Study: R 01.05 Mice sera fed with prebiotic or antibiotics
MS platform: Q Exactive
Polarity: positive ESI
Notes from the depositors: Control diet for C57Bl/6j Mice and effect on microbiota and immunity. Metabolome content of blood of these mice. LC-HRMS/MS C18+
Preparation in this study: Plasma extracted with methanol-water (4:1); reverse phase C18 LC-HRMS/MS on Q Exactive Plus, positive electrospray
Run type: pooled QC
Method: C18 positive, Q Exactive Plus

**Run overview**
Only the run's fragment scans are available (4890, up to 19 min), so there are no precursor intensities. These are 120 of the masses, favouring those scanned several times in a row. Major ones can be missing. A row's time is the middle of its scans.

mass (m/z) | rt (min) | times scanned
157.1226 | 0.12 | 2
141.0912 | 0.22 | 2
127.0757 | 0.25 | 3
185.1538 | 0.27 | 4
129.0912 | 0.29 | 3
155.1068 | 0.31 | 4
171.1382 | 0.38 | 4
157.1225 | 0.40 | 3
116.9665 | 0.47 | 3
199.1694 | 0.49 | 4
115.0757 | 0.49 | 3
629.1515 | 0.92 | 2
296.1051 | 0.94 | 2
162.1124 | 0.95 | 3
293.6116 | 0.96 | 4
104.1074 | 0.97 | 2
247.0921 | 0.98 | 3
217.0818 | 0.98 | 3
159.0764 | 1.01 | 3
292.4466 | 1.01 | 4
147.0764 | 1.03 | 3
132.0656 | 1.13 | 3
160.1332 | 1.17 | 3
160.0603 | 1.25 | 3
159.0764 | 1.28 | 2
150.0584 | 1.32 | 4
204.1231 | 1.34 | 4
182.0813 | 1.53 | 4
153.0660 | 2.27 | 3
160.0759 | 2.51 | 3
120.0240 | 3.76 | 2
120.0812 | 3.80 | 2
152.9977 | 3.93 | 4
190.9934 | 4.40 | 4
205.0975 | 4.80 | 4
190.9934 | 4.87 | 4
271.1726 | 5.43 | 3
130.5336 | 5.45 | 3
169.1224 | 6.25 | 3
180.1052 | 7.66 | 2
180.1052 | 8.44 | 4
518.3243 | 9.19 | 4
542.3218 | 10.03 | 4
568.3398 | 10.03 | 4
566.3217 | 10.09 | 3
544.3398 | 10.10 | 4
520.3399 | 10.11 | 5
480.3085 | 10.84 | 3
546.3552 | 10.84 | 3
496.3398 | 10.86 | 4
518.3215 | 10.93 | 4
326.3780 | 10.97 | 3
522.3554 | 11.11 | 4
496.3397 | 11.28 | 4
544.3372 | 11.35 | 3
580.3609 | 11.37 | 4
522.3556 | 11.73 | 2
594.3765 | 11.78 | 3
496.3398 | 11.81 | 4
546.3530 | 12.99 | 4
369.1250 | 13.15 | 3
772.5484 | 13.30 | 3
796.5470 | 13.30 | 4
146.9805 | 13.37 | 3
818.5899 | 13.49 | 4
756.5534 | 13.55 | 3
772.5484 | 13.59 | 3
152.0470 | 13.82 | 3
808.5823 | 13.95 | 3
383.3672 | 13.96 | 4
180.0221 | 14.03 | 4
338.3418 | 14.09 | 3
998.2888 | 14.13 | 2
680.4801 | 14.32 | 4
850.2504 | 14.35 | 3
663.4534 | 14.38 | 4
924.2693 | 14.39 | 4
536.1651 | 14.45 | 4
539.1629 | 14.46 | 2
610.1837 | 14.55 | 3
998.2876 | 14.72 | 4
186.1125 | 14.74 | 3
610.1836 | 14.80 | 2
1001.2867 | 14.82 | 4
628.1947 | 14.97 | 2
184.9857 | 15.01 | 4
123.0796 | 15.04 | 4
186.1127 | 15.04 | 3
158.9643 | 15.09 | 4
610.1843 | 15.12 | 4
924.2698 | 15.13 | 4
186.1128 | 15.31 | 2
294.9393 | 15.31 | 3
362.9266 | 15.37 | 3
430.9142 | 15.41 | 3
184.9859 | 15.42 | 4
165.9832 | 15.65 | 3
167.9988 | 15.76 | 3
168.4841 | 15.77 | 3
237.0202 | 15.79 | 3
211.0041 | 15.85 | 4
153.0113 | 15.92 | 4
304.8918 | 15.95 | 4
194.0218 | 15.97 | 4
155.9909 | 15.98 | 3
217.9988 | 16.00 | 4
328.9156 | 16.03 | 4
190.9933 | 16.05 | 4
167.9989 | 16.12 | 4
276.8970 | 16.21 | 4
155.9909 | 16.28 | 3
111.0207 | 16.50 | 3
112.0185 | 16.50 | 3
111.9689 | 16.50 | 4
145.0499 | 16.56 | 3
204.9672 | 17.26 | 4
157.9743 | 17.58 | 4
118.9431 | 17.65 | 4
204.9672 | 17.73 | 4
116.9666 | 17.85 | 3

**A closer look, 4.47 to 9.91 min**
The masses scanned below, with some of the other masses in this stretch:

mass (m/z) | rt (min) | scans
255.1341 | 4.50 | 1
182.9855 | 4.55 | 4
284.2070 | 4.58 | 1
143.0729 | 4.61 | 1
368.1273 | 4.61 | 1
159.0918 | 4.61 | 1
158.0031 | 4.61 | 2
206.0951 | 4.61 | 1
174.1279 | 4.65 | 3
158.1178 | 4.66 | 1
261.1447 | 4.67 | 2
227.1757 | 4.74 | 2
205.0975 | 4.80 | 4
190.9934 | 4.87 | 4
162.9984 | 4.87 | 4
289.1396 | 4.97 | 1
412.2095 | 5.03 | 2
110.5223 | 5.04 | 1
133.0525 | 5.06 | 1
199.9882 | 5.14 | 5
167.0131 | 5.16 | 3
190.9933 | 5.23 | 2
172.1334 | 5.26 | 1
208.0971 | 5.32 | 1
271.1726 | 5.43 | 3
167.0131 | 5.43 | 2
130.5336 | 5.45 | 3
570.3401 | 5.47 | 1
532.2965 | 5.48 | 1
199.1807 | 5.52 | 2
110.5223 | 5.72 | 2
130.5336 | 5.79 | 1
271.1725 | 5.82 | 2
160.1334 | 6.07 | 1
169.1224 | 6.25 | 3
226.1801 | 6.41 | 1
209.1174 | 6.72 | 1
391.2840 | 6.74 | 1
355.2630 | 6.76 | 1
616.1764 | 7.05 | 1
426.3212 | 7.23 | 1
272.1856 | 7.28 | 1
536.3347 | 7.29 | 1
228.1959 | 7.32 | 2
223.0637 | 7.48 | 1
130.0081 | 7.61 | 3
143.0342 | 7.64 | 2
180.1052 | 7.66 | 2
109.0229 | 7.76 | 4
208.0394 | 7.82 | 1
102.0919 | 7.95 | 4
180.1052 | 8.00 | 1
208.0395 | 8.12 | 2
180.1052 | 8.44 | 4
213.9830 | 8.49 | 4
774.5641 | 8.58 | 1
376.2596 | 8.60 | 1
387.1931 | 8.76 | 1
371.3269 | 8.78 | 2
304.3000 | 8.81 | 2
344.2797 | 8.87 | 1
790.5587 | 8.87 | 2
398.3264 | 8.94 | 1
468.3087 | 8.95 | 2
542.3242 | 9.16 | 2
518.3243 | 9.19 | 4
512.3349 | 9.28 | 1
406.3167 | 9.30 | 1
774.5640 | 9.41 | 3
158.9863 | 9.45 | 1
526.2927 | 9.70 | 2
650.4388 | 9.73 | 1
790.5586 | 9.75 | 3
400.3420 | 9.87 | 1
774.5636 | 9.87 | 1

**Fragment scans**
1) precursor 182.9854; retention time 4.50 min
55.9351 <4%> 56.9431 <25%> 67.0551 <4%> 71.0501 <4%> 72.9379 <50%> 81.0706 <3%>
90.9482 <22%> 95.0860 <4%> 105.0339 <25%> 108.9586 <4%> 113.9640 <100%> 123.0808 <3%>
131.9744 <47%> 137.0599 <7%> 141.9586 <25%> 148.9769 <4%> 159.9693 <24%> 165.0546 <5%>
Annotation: Likely inorganic or metal-containing ion.

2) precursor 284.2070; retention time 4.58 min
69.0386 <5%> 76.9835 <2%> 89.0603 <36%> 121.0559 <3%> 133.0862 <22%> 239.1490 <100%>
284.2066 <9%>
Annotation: Tentatively 3,6,9,12,15-Pentaoxaheptadecan-1-ol, CCOCCOCCOCCOCCOCCO (C12H26O6, [M+NH4]+). Likely class: Organooxygen compounds.
Candidates for C12H26O6 [M+NH4]+, with the chance of each: 3,6,9,12,15-Pentaoxaheptadecan-1-ol, CCOCCOCCOCCOCCOCCO, p=0.53 | something else, p=0.47
Peaks: 89.0603 C4H9O2+ | 133.0862 C6H13O3+ | 239.1490 C10H23O6+ | 284.2066 C12H30NO6+ (precursor)

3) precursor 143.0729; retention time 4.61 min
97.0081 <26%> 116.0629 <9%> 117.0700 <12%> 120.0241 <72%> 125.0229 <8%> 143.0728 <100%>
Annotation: Losses from the precursor: HCN to 116.0629.

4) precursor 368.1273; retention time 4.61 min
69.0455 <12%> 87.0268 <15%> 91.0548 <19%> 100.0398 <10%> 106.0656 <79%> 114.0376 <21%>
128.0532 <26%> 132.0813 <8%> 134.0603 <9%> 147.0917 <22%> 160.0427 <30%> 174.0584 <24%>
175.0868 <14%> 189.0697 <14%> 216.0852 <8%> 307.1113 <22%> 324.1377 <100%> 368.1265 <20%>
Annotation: Ion formula C16H22N3O5S+; adduct and structure open. Likely class: Carboxylic acids and derivatives.
Peaks: 69.0455 C3H5N2+ | 87.0268 C4H7S+ | 91.0548 C7H7+ | 100.0398 C4H6NO2+ | 106.0656 C7H8N+ | 114.0376 C5H8NS+ | 128.0532 C6H10NS+ | 132.0813 C9H10N+ | 134.0603 C8H8NO+ | 147.0917 C9H11N2+ | 160.0427 C6H10NO2S+ | 174.0584 C7H12NO2S+ | 175.0868 C10H11N2O+ | 216.0852 C13H14NS+ | 307.1113 C15H19N2O3S+ | 368.1265 C16H22N3O5S+ (precursor)

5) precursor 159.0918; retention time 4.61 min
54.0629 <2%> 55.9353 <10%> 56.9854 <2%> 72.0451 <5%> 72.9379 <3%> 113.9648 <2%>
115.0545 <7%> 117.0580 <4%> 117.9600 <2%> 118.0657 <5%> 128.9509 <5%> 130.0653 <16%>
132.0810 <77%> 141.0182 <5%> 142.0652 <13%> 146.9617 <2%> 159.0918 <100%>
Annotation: C10H11N2+; most likely C10H10N2 as [M+H]+. No structure assigned.
Candidates for C10H10N2 [M+H]+, with the chance of each: 1,2,3,4-tetrahydropyrrolo[2,3-b]indole, c1ccc2c3c([nH]c2c1)NCC3, p=0.15 | something else, p=0.85
Peaks: 115.0545 C9H7+ | 118.0657 C8H8N+ | 130.0653 C9H8N+ | 132.0810 C9H10N+ | 142.0652 C10H8N+ | 159.0918 C10H11N2+ (precursor)

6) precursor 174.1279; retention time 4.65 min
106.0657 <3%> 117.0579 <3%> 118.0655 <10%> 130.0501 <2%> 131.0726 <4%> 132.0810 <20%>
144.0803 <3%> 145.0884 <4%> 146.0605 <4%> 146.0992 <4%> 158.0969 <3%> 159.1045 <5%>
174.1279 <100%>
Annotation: Likely 2,2,4-Trimethyl-1,2-dihydroquinoline, CC1=CC(C)(C)Nc2ccccc21 (C12H15N, [M+H]+). Likely class: Quinolines and derivatives.
Candidates for C12H15N [M+H]+, with the chance of each: 2,2,4-Trimethyl-1,2-dihydroquinoline, CC1=CC(C)(C)Nc2ccccc21, p=0.86 | something else, p=0.14
Peaks: 106.0657 C7H8N+ | 117.0579 C8H7N+• | 118.0655 C8H8N+ | 131.0726 C9H9N+• | 132.0810 C9H10N+ | 145.0884 C10H11N+• | 158.0969 C11H12N+ | 159.1045 C11H13N+• | 174.1279 C12H16N+ (precursor)

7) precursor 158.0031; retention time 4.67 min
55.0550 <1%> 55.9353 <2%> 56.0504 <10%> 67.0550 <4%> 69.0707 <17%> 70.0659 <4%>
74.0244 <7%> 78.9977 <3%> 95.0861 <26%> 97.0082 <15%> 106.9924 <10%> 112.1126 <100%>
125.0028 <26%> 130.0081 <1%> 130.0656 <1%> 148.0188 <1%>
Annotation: Unknown.

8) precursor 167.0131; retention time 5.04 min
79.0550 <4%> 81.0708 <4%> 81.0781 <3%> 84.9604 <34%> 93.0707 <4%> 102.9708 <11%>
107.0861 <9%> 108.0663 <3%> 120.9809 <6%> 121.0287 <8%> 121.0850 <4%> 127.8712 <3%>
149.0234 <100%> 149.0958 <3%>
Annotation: Likely inorganic or metal-containing ion. A better scan would help confirm this.

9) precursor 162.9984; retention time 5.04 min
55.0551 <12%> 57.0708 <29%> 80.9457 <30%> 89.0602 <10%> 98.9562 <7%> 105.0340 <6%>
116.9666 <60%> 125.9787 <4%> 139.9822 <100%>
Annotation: Likely inorganic or metal-containing ion.

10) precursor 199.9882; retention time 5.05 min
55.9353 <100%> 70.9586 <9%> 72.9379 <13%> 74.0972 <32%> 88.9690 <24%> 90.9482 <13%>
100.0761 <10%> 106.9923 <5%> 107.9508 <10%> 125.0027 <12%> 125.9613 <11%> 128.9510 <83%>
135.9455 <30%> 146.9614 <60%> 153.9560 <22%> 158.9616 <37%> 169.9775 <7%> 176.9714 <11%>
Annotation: Likely inorganic or metal-containing ion.

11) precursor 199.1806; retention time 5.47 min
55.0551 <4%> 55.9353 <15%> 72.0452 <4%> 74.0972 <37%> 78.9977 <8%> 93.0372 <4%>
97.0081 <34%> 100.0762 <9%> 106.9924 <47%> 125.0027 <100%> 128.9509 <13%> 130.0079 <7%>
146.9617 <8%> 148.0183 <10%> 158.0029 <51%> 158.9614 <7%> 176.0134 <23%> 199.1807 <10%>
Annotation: Best ion formula, uncertain: C11H23N2O+. A better scan would help confirm this. Much of the strong signal is not assigned to this ion.

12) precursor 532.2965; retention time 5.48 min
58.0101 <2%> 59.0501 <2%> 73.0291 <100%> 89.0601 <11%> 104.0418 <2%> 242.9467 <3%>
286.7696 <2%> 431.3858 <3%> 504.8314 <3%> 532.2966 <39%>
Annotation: Formula candidates: C22H46NO13+, score 0.24.

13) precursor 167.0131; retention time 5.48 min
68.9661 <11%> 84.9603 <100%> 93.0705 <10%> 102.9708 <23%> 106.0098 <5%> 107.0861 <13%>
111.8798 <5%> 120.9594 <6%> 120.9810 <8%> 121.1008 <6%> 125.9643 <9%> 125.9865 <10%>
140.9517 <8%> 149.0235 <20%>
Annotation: Likely inorganic or metal-containing ion. A better scan would help confirm this.

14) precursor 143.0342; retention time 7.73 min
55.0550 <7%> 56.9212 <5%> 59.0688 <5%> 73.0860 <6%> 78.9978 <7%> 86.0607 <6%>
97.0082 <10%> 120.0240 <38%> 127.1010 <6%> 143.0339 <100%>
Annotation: Unknown.

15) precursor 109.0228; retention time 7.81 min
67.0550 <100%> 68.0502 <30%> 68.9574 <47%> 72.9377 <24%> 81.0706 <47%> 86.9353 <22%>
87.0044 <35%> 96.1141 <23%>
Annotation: Unknown.

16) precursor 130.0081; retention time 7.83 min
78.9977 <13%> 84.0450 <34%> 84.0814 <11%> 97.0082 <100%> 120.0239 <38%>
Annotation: Likely aluminium adduct ion: AlC3H5NO3+.

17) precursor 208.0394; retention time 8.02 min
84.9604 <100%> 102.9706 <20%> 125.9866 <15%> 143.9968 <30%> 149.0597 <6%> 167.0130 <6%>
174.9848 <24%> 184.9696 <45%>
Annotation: Likely calcium adduct ion: CaC7H10N3O2+.

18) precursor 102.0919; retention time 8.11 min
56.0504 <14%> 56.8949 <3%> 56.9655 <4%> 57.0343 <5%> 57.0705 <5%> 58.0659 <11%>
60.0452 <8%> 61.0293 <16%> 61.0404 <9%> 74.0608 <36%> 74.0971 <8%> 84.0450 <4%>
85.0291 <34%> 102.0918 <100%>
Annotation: Best ion formula, uncertain: C5H12NO+.
Peaks: 56.0504 C3H6N+ | 57.0343 C3H5O+ | 57.0705 C4H9+ | 58.0659 C3H8N+ | 60.0452 C2H6NO+ | 74.0608 C3H8NO+ | 74.0971 C4H12N+ | 102.0918 C5H12NO+ (precursor)

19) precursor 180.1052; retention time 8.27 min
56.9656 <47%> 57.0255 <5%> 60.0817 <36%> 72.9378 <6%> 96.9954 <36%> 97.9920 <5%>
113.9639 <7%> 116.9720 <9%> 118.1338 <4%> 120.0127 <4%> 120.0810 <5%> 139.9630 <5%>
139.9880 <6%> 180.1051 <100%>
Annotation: Unknown.

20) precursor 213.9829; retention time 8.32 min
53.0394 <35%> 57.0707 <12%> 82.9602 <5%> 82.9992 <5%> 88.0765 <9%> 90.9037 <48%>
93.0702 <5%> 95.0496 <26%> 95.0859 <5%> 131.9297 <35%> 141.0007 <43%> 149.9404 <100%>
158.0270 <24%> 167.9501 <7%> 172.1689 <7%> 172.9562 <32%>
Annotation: No confident match or formula.

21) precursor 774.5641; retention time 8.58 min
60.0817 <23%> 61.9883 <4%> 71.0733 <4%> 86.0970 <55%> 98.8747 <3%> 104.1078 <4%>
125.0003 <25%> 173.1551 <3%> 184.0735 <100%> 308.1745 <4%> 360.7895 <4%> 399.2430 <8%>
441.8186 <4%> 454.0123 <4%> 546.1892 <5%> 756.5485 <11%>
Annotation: C42H81NO9P+; most likely C42H80NO9P as [M+H]+. No structure assigned. Likely class: Glycerophospholipids.
Peaks: 60.0817 C3H10N+ | 86.0970 C5H12N+ | 104.1078 C5H14NO+ | 125.0003 C2H6O4P+ | 184.0735 C5H15NO4P+

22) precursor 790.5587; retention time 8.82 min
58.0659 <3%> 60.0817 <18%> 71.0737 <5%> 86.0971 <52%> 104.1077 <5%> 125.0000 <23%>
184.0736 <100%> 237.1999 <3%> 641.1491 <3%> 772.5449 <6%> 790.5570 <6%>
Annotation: A weak lead: PC 34:2;O2, C42H80NO10P, [M+H]+.
Peaks: 60.0817 C3H10N+ | 86.0971 C5H12N+ | 104.1077 C5H14NO+ | 125.0000 C2H6O4P+ | 184.0736 C5H15NO4P+ | 790.5570 C42H81NO10P+ (precursor)

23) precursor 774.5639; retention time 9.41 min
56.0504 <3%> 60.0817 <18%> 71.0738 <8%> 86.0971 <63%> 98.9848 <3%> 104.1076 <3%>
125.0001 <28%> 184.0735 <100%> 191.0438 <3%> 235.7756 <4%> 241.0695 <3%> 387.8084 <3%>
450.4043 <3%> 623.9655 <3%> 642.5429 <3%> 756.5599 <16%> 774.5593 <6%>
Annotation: C42H81NO9P+; most likely C42H80NO9P as [M+H]+. No structure assigned. Likely class: Glycerophospholipids.
Peaks: 60.0817 C3H10N+ | 86.0971 C5H12N+ | 125.0001 C2H6O4P+ | 184.0735 C5H15NO4P+ | 756.5599 C42H79NO8P+ | 774.5593 C42H81NO9P+ (precursor)

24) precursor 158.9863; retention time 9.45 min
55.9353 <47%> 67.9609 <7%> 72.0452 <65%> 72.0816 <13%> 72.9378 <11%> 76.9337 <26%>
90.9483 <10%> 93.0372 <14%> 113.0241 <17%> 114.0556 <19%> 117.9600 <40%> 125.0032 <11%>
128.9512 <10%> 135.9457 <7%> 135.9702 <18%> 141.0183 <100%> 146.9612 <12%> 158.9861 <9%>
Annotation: Not annotated.

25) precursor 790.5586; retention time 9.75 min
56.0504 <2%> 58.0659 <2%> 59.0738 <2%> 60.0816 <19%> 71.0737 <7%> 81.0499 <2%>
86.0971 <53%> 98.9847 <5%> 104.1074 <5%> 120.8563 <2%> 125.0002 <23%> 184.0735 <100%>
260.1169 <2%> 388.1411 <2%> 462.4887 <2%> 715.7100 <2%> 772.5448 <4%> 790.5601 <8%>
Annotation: A weak lead: PC 34:2;O2, C42H80NO10P, [M+H]+.
Peaks: 60.0816 C3H10N+ | 86.0971 C5H12N+ | 98.9847 H4O4P+ | 104.1074 C5H14NO+ | 125.0002 C2H6O4P+ | 184.0735 C5H15NO4P+ | 790.5601 C42H81NO10P+ (precursor)

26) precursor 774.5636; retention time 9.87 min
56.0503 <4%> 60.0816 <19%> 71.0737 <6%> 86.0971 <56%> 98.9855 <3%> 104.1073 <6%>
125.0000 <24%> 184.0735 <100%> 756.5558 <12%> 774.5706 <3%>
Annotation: C42H81NO9P+; most likely C42H80NO9P as [M+H]+. No structure assigned. Likely class: Glycerophospholipids.
Peaks: 60.0816 C3H10N+ | 86.0971 C5H12N+ | 104.1073 C5H14NO+ | 125.0000 C2H6O4P+ | 184.0735 C5H15NO4P+ | 756.5558 C42H79NO8P+ | 774.5706 C42H81NO9P+ (precursor)

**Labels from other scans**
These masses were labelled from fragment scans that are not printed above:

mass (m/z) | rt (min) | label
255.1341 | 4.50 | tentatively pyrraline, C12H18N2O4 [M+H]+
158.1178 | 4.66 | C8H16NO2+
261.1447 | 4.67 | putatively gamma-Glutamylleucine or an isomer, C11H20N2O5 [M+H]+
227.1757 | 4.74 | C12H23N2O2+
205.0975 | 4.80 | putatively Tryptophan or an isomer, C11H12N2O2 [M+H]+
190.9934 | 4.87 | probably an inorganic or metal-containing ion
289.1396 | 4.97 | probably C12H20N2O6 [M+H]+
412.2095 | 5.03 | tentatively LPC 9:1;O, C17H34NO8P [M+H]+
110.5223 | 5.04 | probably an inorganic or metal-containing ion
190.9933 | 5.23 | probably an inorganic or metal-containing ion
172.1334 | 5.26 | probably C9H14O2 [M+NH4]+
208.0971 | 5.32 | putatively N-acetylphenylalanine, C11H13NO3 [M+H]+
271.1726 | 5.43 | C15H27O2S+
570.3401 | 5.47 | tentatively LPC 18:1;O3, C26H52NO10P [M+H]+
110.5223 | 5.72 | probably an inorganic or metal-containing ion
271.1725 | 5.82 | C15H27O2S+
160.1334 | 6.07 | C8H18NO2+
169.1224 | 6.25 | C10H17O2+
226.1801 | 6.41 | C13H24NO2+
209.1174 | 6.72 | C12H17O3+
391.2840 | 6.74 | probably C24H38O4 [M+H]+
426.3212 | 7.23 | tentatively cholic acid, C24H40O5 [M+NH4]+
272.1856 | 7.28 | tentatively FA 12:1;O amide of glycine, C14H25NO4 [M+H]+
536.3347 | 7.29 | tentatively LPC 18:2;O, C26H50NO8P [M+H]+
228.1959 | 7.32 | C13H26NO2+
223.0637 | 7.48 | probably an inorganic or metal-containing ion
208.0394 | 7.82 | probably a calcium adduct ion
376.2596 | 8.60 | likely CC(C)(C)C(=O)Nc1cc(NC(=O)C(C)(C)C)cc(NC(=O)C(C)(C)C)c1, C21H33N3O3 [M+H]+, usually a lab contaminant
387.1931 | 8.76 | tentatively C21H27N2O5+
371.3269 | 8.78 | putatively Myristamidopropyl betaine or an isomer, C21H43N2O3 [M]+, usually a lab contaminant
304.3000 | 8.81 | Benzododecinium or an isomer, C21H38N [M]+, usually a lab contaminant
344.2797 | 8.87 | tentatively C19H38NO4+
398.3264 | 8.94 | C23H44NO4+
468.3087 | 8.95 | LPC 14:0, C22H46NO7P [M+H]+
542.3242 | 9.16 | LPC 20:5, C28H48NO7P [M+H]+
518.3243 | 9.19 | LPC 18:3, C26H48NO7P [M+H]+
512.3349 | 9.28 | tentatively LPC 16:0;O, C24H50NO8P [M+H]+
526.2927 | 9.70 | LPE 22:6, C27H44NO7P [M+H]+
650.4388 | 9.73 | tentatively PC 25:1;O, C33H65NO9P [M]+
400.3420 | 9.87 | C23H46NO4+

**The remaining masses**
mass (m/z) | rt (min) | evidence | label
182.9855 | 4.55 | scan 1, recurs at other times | probably an inorganic or metal-containing ion (perhaps background, or a peak's tail)
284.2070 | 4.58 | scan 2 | tentatively 3,6,9,12,15-Pentaoxaheptadecan-1-ol, C12H26O6 [M+NH4]+, usually a lab contaminant
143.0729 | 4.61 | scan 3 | unlabelled
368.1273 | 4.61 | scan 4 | C16H22N3O5S+
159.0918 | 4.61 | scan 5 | probably C10H10N2 [M+H]+
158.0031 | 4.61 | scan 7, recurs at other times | unlabelled (perhaps background, or a peak's tail)
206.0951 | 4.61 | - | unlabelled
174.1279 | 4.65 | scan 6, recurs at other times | likely 2,2,4-Trimethyl-1,2-dihydroquinoline, C12H15N [M+H]+, usually a lab contaminant (perhaps background, or a peak's tail)
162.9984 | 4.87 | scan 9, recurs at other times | probably an inorganic or metal-containing ion (perhaps background, or a peak's tail)
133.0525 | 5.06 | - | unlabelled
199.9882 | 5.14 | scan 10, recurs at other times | probably an inorganic or metal-containing ion (perhaps background, or a peak's tail)
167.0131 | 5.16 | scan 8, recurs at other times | probably an inorganic or metal-containing ion (perhaps background, or a peak's tail)
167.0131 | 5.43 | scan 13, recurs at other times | probably an inorganic or metal-containing ion (perhaps background, or a peak's tail)
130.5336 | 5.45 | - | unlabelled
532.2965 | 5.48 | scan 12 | unlabelled
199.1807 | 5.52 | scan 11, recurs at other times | tentatively C11H23N2O+ (the spectrum may be mixed) (perhaps background, or a peak's tail)
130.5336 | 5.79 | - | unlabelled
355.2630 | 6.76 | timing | probably [M+H-2H2O]+ of the molecule that gives 391.2840 (C24H38O4)
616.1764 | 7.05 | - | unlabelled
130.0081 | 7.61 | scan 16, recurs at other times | probably an aluminium adduct ion (perhaps background, or a peak's tail)
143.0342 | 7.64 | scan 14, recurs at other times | unlabelled (perhaps background, or a peak's tail)
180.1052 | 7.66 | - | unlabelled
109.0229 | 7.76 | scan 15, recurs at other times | unlabelled (perhaps background, or a peak's tail)
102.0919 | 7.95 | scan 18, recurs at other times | tentatively C5H12NO+ (perhaps background, or a peak's tail)
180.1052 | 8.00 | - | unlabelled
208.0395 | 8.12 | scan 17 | probably a calcium adduct ion
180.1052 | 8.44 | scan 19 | unlabelled
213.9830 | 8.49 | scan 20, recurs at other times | unlabelled (perhaps background, or a peak's tail)
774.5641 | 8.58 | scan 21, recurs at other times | probably C42H80NO9P [M+H]+ (perhaps background, or a peak's tail)
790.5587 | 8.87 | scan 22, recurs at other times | tentatively PC 34:2;O2, C42H80NO10P [M+H]+ (perhaps background, or a peak's tail)
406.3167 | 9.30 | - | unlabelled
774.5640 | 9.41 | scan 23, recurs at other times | probably C42H80NO9P [M+H]+ (perhaps background, or a peak's tail)
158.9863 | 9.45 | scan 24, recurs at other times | unlabelled (perhaps background, or a peak's tail)
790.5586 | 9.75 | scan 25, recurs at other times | tentatively PC 34:2;O2, C42H80NO10P [M+H]+ (perhaps background, or a peak's tail)
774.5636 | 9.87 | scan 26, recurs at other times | probably C42H80NO9P [M+H]+ (perhaps background, or a peak's tail)

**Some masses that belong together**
- At 6.74 min, 2 masses probably come from one molecule, C24H38O4: 391.2840 [M+H]+ and 355.2630 [M+H-2H2O]+.